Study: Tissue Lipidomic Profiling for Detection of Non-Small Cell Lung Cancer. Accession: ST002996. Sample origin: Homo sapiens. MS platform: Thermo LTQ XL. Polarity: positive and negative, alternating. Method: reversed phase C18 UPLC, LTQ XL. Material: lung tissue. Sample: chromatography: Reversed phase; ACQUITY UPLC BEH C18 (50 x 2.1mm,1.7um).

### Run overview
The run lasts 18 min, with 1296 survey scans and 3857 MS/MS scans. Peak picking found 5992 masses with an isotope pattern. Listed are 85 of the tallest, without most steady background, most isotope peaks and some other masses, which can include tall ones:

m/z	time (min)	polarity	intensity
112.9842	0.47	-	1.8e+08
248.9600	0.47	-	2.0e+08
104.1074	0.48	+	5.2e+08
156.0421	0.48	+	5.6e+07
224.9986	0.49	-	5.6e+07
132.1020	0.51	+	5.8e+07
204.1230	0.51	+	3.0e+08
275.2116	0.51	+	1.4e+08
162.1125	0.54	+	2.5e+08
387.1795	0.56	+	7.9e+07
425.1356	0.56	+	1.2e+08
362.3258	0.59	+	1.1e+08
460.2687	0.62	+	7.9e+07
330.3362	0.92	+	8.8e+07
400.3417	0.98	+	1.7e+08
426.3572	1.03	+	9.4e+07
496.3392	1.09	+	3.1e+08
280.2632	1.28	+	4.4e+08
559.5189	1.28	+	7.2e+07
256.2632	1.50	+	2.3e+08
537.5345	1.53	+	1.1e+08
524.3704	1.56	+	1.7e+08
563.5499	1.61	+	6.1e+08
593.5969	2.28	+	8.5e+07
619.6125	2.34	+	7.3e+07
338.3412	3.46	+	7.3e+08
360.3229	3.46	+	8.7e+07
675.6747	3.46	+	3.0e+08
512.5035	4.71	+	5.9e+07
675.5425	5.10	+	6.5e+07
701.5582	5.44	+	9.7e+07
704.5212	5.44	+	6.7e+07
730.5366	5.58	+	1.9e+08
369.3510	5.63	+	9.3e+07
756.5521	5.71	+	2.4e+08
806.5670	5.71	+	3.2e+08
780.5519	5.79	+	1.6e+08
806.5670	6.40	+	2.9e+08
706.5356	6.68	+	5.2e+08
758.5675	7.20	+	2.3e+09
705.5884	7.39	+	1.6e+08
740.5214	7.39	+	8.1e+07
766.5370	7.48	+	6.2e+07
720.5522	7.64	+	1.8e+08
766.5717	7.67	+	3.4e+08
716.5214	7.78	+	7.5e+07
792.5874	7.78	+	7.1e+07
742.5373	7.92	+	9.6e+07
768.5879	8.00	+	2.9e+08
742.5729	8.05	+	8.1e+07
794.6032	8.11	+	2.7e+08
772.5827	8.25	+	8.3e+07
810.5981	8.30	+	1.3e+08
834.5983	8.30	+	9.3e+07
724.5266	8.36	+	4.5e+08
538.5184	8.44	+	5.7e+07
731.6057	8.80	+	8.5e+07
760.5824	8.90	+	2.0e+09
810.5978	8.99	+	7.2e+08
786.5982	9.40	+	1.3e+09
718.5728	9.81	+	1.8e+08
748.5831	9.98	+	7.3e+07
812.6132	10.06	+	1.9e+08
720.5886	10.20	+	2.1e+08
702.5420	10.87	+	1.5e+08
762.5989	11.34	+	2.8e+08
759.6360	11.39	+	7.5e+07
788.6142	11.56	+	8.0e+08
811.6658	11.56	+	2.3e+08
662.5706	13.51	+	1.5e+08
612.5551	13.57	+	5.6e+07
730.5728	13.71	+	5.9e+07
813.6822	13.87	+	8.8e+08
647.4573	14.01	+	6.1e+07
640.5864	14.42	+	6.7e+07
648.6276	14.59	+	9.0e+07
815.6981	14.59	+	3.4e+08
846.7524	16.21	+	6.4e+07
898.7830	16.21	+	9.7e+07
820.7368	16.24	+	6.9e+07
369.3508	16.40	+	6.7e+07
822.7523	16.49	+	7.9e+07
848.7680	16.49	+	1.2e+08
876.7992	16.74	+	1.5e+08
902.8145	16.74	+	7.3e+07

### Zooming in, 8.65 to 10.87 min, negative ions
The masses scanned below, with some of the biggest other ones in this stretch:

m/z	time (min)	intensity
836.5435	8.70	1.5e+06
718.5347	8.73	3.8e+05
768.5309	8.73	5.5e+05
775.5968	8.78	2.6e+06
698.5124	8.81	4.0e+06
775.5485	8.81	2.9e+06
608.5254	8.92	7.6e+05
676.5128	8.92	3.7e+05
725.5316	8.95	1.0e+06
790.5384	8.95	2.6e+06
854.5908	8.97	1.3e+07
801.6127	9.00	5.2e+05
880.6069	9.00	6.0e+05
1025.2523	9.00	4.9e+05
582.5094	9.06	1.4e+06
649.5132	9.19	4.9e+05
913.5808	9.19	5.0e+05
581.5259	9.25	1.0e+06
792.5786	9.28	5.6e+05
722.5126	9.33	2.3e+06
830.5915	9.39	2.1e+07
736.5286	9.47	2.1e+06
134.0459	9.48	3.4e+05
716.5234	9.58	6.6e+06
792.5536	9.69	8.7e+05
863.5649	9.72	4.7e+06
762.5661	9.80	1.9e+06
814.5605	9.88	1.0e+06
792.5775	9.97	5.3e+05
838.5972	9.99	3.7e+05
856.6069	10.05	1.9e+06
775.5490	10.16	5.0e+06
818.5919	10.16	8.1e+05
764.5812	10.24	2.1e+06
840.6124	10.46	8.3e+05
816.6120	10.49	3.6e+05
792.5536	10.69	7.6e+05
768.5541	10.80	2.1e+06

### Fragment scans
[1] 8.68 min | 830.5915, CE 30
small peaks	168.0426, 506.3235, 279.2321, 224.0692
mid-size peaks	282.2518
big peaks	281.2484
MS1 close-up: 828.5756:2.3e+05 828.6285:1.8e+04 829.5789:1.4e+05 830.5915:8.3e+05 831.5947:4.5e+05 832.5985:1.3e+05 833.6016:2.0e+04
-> Likely formula C44H84NO8P ([M+HCOO]-, ion C45H85NO10P-). Confidence 0.94. Likely class: Glycerophospholipids.
Annotated peaks: 281.2484 C18H33O2-

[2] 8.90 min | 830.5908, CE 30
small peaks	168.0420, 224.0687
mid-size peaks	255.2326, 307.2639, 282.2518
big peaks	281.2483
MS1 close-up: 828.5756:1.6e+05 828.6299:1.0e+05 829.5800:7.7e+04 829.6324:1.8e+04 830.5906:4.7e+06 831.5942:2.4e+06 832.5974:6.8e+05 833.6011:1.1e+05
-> Likely formula C44H84NO8P ([M+HCOO]-, ion C45H85NO10P-). Confidence 0.93. Likely class: Glycerophospholipids.
Annotated peaks: 255.2326 C16H31O2- | 281.2483 C18H33O2- | 307.2639 C20H35O2-

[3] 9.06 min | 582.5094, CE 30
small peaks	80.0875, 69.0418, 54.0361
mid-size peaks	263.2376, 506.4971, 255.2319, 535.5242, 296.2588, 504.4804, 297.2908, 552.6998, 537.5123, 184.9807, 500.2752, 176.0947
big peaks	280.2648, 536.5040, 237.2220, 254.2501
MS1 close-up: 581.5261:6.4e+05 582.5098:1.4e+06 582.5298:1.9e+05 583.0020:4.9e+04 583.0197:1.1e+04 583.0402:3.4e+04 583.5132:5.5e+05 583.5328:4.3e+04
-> Composition C35H68NO5-; not identified further. Confidence 1.00. Likely class: Sphingolipids.
Annotated peaks: 237.2220 C16H29O- | 255.2319 C16H31O2- | 263.2376 C18H31O- | 280.2648 C18H34NO- | 296.2588 C18H34NO2- | 536.5040 C34H66NO3- (CH2O2 lost)

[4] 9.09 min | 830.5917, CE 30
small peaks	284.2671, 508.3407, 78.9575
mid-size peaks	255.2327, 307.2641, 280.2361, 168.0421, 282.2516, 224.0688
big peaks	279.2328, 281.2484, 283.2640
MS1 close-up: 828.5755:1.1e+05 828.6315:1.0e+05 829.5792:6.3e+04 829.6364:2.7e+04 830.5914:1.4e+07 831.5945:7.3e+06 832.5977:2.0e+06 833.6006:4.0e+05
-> Likely formula C44H84NO8P ([M+HCOO]-, ion C45H85NO10P-). Confidence 0.95.
Annotated peaks: 168.0421 C4H11NO4P- | 224.0688 C7H15NO5P- | 255.2327 C16H31O2- | 279.2328 C18H31O2- | 281.2484 C18H33O2- | 283.2640 C18H35O2- | 307.2641 C20H35O2-

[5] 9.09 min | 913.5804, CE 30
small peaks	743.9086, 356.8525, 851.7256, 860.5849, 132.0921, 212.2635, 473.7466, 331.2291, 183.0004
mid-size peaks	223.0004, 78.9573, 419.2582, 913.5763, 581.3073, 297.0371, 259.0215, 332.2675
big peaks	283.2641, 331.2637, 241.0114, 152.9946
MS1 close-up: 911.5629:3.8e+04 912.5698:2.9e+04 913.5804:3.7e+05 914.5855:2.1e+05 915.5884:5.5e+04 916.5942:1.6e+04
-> The fragments point to phosphatidylinositol: PI 18:0_22:4, C49H87O13P, [M-H]-.
Annotated peaks: 223.0004 C6H8O7P- | 241.0114 C6H10O8P- | 259.0215 C6H12O9P- | 283.2641 C18H35O2- | 297.0371 C9H14O9P- | 331.2637 C22H35O2- | 419.2582 C28H35O3- | 581.3073 C27H50O11P- | 913.5763 precursor

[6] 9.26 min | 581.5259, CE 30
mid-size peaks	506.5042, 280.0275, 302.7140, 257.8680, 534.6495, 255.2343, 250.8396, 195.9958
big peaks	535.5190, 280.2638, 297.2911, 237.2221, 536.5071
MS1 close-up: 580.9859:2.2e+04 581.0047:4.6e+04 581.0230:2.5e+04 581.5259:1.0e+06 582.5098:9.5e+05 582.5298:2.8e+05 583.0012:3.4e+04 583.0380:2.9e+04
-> Ion formula probably C35H69N2O4-. Confidence 0.77.
Annotated peaks: 237.2221 C16H29O- | 280.2638 C18H34NO- | 297.2911 C18H37N2O- | 535.5190 C34H67N2O2- (CH2O2 lost)

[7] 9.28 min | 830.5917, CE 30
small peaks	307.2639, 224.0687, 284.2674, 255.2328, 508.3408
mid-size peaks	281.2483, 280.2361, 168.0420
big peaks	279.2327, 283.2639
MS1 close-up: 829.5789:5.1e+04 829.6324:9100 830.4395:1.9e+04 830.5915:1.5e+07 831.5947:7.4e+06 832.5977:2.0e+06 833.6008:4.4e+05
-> Likely formula C44H84NO8P ([M+HCOO]-, ion C45H85NO10P-). Confidence 0.96. Likely class: Glycerophospholipids.
Annotated peaks: 168.0420 C4H11NO4P- | 279.2327 C18H31O2- | 281.2483 C18H33O2- | 283.2639 C18H35O2-

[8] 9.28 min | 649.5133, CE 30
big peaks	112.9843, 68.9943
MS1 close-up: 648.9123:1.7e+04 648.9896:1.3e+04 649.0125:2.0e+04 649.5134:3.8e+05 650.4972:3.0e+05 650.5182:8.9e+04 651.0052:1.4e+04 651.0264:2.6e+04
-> Ion formula probably C36H70N2NaO6-. This ion alone may not settle the call.

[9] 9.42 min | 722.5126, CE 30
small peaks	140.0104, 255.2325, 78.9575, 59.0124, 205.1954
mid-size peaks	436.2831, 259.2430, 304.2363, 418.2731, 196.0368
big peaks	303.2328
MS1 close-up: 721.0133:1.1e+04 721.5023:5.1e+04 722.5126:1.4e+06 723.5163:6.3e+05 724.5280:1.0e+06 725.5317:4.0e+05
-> Likely formula C41H74NO7P ([M-H]-, ion C41H73NO7P-). Confidence 0.99. Likely class: Glycerophospholipids.
Annotated peaks: 196.0368 C5H11NO5P- | 255.2325 C16H31O2- | 259.2430 C19H31- | 303.2328 C20H31O2- | 418.2731 C21H41NO5P- | 436.2831 C21H43NO6P-

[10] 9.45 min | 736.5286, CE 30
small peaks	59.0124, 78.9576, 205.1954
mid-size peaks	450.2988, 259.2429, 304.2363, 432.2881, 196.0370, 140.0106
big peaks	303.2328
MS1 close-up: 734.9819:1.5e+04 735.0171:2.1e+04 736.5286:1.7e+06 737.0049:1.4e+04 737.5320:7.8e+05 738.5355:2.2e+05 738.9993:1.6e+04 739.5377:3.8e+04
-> Ion formula probably C42H75NO7P-.
Annotated peaks: 196.0370 C5H11NO5P- | 259.2429 C19H31- | 303.2328 C20H31O2- | 432.2881 C22H43NO5P- | 450.2988 C22H45NO6P-

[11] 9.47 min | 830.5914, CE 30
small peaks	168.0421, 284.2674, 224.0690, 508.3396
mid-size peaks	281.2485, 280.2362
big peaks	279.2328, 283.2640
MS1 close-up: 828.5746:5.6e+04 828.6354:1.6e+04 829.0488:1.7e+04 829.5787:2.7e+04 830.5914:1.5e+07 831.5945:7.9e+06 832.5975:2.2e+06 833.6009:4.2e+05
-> Likely formula C44H84NO8P ([M+HCOO]-, ion C45H85NO10P-). Confidence 0.96. Likely class: Glycerophospholipids.
Annotated peaks: 168.0421 C4H11NO4P- | 279.2328 C18H31O2- | 281.2485 C18H33O2- | 283.2640 C18H35O2-

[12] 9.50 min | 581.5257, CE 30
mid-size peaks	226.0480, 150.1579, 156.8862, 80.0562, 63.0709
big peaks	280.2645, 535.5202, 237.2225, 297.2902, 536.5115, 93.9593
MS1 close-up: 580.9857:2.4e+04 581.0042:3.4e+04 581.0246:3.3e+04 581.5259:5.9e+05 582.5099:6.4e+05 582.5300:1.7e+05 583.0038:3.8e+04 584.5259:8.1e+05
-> Composition C35H69N2O4-; not identified further. Confidence 0.95. Likely class: Fatty Acyls.
Annotated peaks: 237.2225 C16H29O- | 280.2645 C18H34NO- | 297.2902 C18H37N2O- | 535.5202 C34H67N2O2- (CH2O2 lost)

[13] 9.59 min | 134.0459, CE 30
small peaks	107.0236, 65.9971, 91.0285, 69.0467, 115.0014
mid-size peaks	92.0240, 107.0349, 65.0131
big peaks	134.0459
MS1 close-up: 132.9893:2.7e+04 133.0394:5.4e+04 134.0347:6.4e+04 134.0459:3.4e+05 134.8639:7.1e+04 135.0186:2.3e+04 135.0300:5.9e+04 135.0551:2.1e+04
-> Precursor loses HCN to 107.0349. Fragments with one fitting formula: 107.0349 C3H7O4-.

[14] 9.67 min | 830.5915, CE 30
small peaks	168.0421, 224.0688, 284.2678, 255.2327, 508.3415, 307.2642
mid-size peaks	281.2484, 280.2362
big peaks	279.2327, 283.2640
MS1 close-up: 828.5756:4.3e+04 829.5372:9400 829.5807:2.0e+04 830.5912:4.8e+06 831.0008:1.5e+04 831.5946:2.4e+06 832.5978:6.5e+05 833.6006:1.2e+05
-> Likely formula C44H84NO8P ([M+HCOO]-, ion C45H85NO10P-). Confidence 0.96.
Annotated peaks: 168.0421 C4H11NO4P- | 279.2327 C18H31O2- | 281.2484 C18H33O2- | 283.2640 C18H35O2-

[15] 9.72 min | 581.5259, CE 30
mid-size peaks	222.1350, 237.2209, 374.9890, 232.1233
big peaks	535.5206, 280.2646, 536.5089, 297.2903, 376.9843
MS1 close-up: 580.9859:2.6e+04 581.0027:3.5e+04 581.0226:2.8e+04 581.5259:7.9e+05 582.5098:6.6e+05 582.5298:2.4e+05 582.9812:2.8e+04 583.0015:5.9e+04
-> Composition C35H69N2O4-; not identified further. Confidence 0.95.
Annotated peaks: 280.2646 C18H34NO- | 297.2903 C18H37N2O- | 535.5206 C34H67N2O2- (CH2O2 lost)

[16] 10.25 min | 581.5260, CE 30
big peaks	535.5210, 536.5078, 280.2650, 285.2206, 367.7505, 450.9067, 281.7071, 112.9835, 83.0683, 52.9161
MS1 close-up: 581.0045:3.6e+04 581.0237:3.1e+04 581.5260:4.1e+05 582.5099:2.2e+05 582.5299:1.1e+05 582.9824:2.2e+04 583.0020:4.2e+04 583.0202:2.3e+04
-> Ion formula probably C35H69N2O4-.

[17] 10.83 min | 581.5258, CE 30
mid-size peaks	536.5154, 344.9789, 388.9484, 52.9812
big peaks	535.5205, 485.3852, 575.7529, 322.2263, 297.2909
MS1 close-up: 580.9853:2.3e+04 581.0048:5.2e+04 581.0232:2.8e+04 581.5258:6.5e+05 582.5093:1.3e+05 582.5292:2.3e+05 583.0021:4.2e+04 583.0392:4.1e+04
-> Ion formula probably C35H69N2O4-. Much of the strong signal is not assigned to this ion.

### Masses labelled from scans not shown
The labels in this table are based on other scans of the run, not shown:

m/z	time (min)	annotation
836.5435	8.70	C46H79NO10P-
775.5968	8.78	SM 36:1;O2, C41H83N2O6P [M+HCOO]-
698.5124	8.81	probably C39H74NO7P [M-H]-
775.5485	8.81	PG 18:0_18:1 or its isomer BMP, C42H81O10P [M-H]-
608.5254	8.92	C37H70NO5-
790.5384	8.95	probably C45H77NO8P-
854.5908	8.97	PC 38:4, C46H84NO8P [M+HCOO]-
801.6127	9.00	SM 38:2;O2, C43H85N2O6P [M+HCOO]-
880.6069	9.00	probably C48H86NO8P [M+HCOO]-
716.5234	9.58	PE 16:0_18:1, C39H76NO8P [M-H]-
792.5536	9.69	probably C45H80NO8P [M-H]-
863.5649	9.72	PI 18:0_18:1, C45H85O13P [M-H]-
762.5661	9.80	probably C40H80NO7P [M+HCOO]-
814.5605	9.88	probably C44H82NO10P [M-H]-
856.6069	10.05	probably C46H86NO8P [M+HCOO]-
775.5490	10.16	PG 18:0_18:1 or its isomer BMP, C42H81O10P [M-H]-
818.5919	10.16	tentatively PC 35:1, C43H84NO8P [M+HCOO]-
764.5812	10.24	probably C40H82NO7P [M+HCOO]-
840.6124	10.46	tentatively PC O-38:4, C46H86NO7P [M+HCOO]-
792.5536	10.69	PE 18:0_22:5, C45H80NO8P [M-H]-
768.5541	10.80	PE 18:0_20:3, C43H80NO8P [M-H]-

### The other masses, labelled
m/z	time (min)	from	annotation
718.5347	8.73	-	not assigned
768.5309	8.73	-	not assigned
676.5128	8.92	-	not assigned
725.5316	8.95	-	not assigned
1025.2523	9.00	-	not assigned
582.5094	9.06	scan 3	C35H68NO5-
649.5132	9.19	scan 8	tentatively C36H70N2NaO6-
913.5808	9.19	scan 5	PI 18:0_22:4, C49H87O13P [M-H]-
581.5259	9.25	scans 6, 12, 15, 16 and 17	tentatively C35H69N2O4-
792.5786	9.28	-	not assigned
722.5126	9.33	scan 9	probably C41H74NO7P [M-H]-
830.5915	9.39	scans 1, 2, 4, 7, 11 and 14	probably C44H84NO8P [M+HCOO]-
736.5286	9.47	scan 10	tentatively C42H75NO7P-
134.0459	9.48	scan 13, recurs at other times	not assigned (perhaps background, or a peak's tail)
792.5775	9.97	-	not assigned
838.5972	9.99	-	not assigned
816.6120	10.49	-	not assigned